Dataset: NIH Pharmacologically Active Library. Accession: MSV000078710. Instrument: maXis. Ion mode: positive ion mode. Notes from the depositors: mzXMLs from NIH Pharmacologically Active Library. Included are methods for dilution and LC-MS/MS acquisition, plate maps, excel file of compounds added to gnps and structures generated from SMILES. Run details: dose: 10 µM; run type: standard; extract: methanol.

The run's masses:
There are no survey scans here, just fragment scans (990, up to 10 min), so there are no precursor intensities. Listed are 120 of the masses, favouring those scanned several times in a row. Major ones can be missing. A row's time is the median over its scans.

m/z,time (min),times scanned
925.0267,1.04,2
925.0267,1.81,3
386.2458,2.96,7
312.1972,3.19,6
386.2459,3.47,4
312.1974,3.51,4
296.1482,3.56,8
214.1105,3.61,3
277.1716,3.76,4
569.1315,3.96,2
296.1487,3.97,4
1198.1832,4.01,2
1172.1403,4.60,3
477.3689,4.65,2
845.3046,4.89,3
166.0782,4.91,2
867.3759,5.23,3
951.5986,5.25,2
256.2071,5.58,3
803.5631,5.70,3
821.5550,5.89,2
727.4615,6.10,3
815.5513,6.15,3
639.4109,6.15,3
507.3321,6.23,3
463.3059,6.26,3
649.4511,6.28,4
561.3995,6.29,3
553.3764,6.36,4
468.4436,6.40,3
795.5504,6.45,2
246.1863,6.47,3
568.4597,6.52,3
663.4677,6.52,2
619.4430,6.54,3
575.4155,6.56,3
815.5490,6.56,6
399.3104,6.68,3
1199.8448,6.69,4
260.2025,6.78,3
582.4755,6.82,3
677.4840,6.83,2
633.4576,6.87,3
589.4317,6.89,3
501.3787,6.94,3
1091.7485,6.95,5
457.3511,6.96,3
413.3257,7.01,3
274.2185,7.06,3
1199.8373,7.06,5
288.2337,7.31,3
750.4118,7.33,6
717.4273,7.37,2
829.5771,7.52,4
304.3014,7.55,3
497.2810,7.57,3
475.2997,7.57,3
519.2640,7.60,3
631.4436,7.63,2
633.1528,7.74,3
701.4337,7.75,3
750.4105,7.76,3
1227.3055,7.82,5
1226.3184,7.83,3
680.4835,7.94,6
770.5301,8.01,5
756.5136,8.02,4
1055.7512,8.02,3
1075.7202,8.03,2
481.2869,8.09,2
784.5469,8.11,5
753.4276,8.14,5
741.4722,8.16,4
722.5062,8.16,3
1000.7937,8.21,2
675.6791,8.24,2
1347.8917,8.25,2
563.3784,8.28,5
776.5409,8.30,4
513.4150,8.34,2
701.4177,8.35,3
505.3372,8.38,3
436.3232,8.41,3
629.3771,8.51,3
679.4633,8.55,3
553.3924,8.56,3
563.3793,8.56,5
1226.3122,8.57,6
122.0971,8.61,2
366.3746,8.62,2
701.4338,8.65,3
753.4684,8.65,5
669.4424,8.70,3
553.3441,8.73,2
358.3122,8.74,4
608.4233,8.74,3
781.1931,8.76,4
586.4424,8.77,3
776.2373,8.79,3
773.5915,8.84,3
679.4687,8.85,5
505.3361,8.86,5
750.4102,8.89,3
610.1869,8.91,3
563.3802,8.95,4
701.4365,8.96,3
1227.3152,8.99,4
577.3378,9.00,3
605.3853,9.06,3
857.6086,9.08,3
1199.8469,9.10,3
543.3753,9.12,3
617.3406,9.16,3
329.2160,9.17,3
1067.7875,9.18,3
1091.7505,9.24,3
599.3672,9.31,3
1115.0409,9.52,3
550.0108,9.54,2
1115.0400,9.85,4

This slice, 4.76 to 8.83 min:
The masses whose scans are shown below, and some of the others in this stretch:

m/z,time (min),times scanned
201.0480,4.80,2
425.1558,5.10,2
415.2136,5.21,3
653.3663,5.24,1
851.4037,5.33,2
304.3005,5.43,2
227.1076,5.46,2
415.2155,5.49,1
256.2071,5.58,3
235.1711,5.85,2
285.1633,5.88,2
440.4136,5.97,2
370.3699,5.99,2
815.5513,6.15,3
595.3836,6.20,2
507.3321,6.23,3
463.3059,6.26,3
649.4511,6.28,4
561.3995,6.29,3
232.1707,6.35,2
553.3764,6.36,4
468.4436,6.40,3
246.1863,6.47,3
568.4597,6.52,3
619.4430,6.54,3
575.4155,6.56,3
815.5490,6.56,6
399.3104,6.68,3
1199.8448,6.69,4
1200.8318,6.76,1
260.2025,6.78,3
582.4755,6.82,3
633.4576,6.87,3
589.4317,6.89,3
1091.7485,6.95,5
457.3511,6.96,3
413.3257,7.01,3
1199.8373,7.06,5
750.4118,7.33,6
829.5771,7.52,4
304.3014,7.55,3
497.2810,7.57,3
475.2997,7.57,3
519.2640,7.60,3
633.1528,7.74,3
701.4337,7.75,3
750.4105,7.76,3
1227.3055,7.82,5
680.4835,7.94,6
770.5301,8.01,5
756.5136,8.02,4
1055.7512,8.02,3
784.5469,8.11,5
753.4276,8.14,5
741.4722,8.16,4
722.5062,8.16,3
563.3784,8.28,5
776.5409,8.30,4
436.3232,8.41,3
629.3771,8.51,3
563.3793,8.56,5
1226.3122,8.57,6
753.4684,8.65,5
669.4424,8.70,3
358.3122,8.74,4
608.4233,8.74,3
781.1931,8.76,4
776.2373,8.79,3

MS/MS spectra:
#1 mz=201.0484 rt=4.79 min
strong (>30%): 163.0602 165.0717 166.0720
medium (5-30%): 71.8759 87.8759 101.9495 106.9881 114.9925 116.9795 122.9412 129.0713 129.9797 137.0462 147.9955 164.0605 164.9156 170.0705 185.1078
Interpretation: Ion formula probably C13H10Cl+. This scan alone may not settle the call. Much of the strong signal is not assigned to this ion.

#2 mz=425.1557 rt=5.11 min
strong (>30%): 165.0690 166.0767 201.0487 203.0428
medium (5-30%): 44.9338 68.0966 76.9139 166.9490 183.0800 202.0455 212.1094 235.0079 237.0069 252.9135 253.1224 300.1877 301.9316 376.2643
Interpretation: Ion formula probably C23H26ClN4S+.

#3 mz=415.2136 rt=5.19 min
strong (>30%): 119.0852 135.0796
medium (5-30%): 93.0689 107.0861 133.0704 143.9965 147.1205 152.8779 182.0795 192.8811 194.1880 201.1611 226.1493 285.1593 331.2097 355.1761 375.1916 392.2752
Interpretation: Ion formula probably C22H32NaO6+. This scan alone may not settle the call.

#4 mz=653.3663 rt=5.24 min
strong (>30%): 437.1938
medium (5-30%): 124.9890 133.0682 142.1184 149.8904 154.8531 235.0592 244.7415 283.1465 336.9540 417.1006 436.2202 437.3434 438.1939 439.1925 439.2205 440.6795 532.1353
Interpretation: Ion formula probably C36H54NaO9+.
Peaks:
437.1938 C24H30NaO6+

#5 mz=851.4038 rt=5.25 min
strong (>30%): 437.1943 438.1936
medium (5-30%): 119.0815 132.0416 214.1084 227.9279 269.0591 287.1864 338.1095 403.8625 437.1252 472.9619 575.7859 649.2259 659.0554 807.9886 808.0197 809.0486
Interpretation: Ion formula probably C48H60NaO12+. This scan alone may not settle the call.
Peaks:
287.1864 C15H27O5+

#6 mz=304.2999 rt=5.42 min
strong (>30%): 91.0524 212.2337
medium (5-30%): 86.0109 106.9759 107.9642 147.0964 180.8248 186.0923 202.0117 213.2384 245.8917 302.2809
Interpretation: Ion formula probably C21H38N+. This scan alone may not settle the call. Much of the strong signal is not assigned to this ion.

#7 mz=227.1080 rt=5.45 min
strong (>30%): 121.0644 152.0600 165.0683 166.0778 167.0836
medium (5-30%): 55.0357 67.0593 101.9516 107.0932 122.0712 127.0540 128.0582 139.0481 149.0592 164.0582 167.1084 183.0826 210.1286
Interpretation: Ion formula C15H15O2+; adduct and structure open. This scan alone may not settle the call.
Peaks:
121.0644 C8H9O+
127.0540 C10H7+
149.0592 C9H9O2+ (C6H6 lost)
165.0683 C13H9+ (C2H6O2 lost)
167.0836 C13H11+ (C2H4O2 lost)
Candidates for C15H14O2 [M+H]+, with the chance of each:
0.12 Methyl diphenylacetate, COC(=O)C(c1ccccc1)c1ccccc1
0.03 Pinosylvin methyl ether, COc1cc(O)cc(C=Cc2ccccc2)c1
0.85 other

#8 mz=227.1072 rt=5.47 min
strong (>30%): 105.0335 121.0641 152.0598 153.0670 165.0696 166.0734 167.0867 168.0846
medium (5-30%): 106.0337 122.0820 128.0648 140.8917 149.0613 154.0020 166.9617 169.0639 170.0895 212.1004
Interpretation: Ion formula C15H15O2+; adduct and structure open. Much of the strong signal is not assigned to this ion.

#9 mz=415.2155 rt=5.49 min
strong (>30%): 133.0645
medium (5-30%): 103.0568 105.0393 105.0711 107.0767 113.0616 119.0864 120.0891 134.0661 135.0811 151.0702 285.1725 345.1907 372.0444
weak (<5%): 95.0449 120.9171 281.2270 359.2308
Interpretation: Ion formula probably C24H31O6+. This scan alone may not settle the call.
Peaks:
105.0711 C8H9+
119.0864 C9H11+
133.0645 C9H9O+
135.0811 C9H11O+
281.2270 C21H29+

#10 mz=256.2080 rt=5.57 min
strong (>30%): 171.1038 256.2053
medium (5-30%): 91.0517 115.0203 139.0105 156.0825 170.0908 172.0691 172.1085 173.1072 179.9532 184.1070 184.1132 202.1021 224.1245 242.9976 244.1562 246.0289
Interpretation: Ion formula probably C18H26N+. This scan alone may not settle the call.

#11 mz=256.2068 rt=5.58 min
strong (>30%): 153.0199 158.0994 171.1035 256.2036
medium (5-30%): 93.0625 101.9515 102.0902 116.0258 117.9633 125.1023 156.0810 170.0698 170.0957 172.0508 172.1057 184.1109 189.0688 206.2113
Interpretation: Ion formula probably C18H26N+. Much of the strong signal is not assigned to this ion.

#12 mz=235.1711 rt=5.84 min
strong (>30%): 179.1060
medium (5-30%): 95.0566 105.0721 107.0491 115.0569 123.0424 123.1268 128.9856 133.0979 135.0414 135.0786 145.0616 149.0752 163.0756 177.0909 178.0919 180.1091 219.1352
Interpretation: Ion formula probably C15H23O2+.
Peaks:
107.0491 C7H7O+
123.0424 C7H7O2+
135.0786 C9H11O+
163.0756 C10H11O2+ (C5H12 lost)
177.0909 C11H13O2+ (C4H10 lost)
179.1060 C11H15O2+ (C4H8 lost)
219.1352 C14H19O2+ (CH4 lost)

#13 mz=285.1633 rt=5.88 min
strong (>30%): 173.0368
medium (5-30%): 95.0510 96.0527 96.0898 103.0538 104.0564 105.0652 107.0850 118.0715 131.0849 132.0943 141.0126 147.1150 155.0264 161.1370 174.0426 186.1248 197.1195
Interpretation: Likely formula C15H25O3P ([M+H]+, ion C15H26O3P+). Class: Benzene and substituted derivatives. This scan alone may not settle the call.
Peaks:
103.0538 C8H7+
107.0850 C8H11+
131.0849 C10H11+
147.1150 C11H15+
173.0368 C7H10O3P+

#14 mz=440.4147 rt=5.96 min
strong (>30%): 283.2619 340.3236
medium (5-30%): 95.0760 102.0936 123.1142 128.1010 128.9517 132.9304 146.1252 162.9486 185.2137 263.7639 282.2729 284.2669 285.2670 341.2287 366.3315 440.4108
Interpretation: Ion formula probably C27H54NO3+. This scan alone may not settle the call.
Peaks:
283.2619 C18H35O2+
340.3236 C21H42NO2+
366.3315 C23H44NO2+ (C4H10O lost)
440.4108 C27H54NO3+ precursor
Candidates for C27H53NO3 [M+H]+, with the chance of each:
0.11 CCCCCCCCCCCCCCCC(=O)OCCN1C(C)(C)CC(O)CC1(C)C (in silico)
0.89 other

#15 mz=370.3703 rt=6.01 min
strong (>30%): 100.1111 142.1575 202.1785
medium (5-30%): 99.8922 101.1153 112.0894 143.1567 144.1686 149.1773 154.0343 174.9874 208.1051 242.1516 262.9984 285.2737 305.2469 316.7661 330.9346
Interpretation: Ion formula probably C23H48NO2+. This scan alone may not settle the call. Much of the strong signal is not assigned to this ion.

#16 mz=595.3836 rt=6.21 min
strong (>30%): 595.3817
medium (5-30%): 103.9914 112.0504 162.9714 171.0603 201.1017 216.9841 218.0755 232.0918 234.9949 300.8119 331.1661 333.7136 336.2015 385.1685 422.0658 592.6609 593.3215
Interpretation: Ion formula probably C33H55O9+. This scan alone may not settle the call.

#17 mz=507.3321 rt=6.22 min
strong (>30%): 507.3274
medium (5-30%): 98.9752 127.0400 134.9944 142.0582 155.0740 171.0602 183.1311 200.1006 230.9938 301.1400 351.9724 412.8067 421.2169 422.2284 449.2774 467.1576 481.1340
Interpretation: Ion formula probably C29H47O7+. This scan alone may not settle the call.

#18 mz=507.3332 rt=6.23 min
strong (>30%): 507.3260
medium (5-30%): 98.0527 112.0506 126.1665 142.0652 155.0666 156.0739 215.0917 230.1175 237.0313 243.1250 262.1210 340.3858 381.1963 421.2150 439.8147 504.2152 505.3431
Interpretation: Ion formula probably C29H47O7+. This scan alone may not settle the call.

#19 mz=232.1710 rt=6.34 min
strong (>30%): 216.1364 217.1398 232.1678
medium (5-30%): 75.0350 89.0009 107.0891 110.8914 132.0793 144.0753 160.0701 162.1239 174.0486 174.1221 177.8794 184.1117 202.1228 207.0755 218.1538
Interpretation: Ion formula probably C15H22NO+. This scan alone may not settle the call.

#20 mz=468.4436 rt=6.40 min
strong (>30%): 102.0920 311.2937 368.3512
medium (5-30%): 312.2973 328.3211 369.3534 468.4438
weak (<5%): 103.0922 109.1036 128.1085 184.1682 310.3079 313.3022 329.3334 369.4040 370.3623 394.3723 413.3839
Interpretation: [M+H]+ of C29H57NO3; a weak lead is CCCCCCCCCCCCCCCCCC(=O)OCCN1C(C)(C)CC(O)CC1(C)C or something close to it. Class: Fatty Acyls.
Peaks:
102.0920 C5H12NO+
311.2937 C20H39O2+
328.3211 C20H42NO2+
368.3512 C23H46NO2+
468.4438 C29H58NO3+ precursor

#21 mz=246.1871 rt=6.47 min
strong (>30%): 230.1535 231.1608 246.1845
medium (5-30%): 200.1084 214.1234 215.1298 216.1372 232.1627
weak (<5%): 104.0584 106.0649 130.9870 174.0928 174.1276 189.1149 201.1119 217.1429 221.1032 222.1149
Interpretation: Likely formula C16H23NO ([M+H]+, ion C16H24NO+).
Peaks:
216.1372 C14H18NO+ (C2H6 lost)
230.1535 C15H20NO+ (CH4 lost)
246.1845 C16H24NO+ precursor
Candidates for C16H23NO [M+H]+, with the chance of each:
0.33 5,7-ditert-butyl-2-methyl-1,3-benzoxazole, Cc1nc2cc(C(C)(C)C)cc(C(C)(C)C)c2o1
0.04 6,8-ditert-butyl-2H-pyrano[2,3-c]pyridine, CC(C)(C)c1cc2c(c(C(C)(C)C)n1)OCC=C2
0.63 other

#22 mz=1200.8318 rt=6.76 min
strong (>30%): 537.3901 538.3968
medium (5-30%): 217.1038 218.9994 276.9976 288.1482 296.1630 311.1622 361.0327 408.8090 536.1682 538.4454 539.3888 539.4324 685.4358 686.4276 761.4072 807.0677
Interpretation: Ion formula probably C62H110N11O12+. Much of the strong signal is not assigned to this ion.

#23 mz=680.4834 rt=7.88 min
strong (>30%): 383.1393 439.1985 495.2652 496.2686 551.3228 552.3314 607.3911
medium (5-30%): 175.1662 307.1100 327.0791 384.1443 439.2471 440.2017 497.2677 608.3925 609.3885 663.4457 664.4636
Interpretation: Ion formula C42H67NO4P+; adduct and structure open.
Peaks:
383.1393 C22H24O4P+
439.1985 C26H32O4P+
495.2652 C30H40O4P+
551.3228 C34H48O4P+
607.3911 C38H56O4P+ (C4H11N lost)
663.4457 C42H64O4P+ (NH3 lost)

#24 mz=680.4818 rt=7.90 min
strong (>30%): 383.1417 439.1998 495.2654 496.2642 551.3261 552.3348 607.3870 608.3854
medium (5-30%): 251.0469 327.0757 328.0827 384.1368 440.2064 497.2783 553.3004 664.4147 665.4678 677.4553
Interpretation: Ion formula C42H67NO4P+; adduct and structure open. Class: Organic phosphoric acids and derivatives.
Peaks:
383.1417 C22H24O4P+
384.1368 C21H23NO4P+
439.1998 C26H32O4P+
495.2654 C30H40O4P+
496.2642 C29H39NO4P+
497.2783 C30H42O4P+
551.3261 C34H48O4P+
607.3870 C38H56O4P+ (C4H11N lost)
608.3854 C37H55NO4P+ (C5H12 lost)

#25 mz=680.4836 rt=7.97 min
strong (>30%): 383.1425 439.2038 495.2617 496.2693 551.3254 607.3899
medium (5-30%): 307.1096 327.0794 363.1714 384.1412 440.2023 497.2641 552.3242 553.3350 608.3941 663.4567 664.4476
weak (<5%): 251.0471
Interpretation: Ion formula C42H67NO4P+; adduct and structure open. Class: Organic phosphoric acids and derivatives.
Peaks:
383.1425 C22H24O4P+
439.2038 C26H32O4P+
440.2023 C25H31NO4P+
495.2617 C30H40O4P+
551.3254 C34H48O4P+
552.3242 C33H47NO4P+
607.3899 C38H56O4P+ (C4H11N lost)
663.4567 C42H64O4P+ (NH3 lost)
664.4476 C41H63NO4P+ (CH4 lost)

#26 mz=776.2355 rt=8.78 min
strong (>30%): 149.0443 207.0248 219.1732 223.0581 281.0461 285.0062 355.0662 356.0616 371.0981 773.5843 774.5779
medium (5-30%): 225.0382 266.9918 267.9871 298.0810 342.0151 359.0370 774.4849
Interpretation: Likely siloxane background ion. This scan alone may not settle the call.

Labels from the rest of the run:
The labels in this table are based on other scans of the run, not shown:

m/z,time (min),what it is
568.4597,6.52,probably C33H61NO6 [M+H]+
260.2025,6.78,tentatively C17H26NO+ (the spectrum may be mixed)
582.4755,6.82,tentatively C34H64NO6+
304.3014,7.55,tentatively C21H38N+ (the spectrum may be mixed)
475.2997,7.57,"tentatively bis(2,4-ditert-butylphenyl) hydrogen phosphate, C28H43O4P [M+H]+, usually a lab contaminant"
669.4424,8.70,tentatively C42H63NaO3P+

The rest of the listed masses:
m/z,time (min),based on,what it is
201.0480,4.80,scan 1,tentatively C13H10Cl+ (the spectrum may be mixed)
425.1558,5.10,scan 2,tentatively C23H26ClN4S+
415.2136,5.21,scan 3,tentatively C22H32NaO6+
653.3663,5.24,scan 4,tentatively C36H54NaO9+
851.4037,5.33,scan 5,tentatively C48H60NaO12+
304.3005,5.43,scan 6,tentatively C21H38N+ (the spectrum may be mixed)
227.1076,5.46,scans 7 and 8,probably C15H15O2+
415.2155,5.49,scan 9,tentatively C24H31O6+
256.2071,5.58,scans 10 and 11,tentatively C18H26N+
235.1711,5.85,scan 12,tentatively C15H23O2+
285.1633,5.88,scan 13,probably C15H25O3P [M+H]+
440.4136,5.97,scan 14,tentatively C27H54NO3+
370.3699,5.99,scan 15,tentatively C23H48NO2+ (the spectrum may be mixed)
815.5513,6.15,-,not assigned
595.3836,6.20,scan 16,"tentatively C33H55O9+, in a PEG-type series, so probably a contaminant"
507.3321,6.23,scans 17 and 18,"tentatively C29H47O7+, in a PEG-type series, so probably a contaminant"
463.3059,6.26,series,"probably a PEG-type polymer or detergent, in a series with steps of C2H4O"
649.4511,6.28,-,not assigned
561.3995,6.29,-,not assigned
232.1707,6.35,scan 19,tentatively C15H22NO+
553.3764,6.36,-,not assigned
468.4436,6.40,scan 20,"tentatively CCCCCCCCCCCCCCCCCC(=O)OCCN1C(C)(C)CC(O)CC1(C)C or an isomer, C29H57NO3 [M+H]+, usually a lab contaminant"
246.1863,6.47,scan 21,probably C16H23NO [M+H]+
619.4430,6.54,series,"probably a PEG-type polymer or detergent, in a series with steps of C2H4O"
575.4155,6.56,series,"probably a PEG-type polymer or detergent, in a series with steps of C2H4O"
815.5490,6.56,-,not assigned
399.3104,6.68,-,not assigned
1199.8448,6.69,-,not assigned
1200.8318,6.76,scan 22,tentatively C62H110N11O12+ (the spectrum may be mixed)
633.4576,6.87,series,"probably a PEG-type polymer or detergent, in a series with steps of C2H4O"
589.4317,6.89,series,"probably a PEG-type polymer or detergent, in a series with steps of C2H4O"
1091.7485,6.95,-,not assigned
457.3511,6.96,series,"probably a PEG-type polymer or detergent, in a series with steps of C2H4O"
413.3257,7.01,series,"probably a PEG-type polymer or detergent, in a series with steps of C2H4O"
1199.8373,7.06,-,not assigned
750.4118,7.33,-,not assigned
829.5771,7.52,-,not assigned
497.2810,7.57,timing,"probably [M+Na]+ of the molecule that gives 475.2997 (C28H43O4P), usually a lab contaminant"
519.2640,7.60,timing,"probably [M+2Na-H]+ of the molecule that gives 475.2997 (C28H43O4P), usually a lab contaminant"
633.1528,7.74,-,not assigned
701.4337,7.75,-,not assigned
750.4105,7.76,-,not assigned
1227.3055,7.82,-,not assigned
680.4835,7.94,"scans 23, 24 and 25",C42H67NO4P+
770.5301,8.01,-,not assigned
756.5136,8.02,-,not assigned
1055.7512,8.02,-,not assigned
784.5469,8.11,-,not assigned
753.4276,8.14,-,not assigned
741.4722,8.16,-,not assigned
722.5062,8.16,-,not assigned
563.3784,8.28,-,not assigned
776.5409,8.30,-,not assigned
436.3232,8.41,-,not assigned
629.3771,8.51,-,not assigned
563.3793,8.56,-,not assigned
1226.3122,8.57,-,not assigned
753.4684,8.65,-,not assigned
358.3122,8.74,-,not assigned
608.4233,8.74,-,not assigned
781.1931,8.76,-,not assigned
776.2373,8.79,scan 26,probably a siloxane background ion

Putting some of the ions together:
- At 7.57 min, 3 masses probably come from one molecule, tentatively bis(2,4-ditert-butylphenyl) hydrogen phosphate (C28H43O4P), usually a lab contaminant: 475.2997 [M+H]+, 497.2810 [M+Na]+ and 519.2640 [M+2Na-H]+.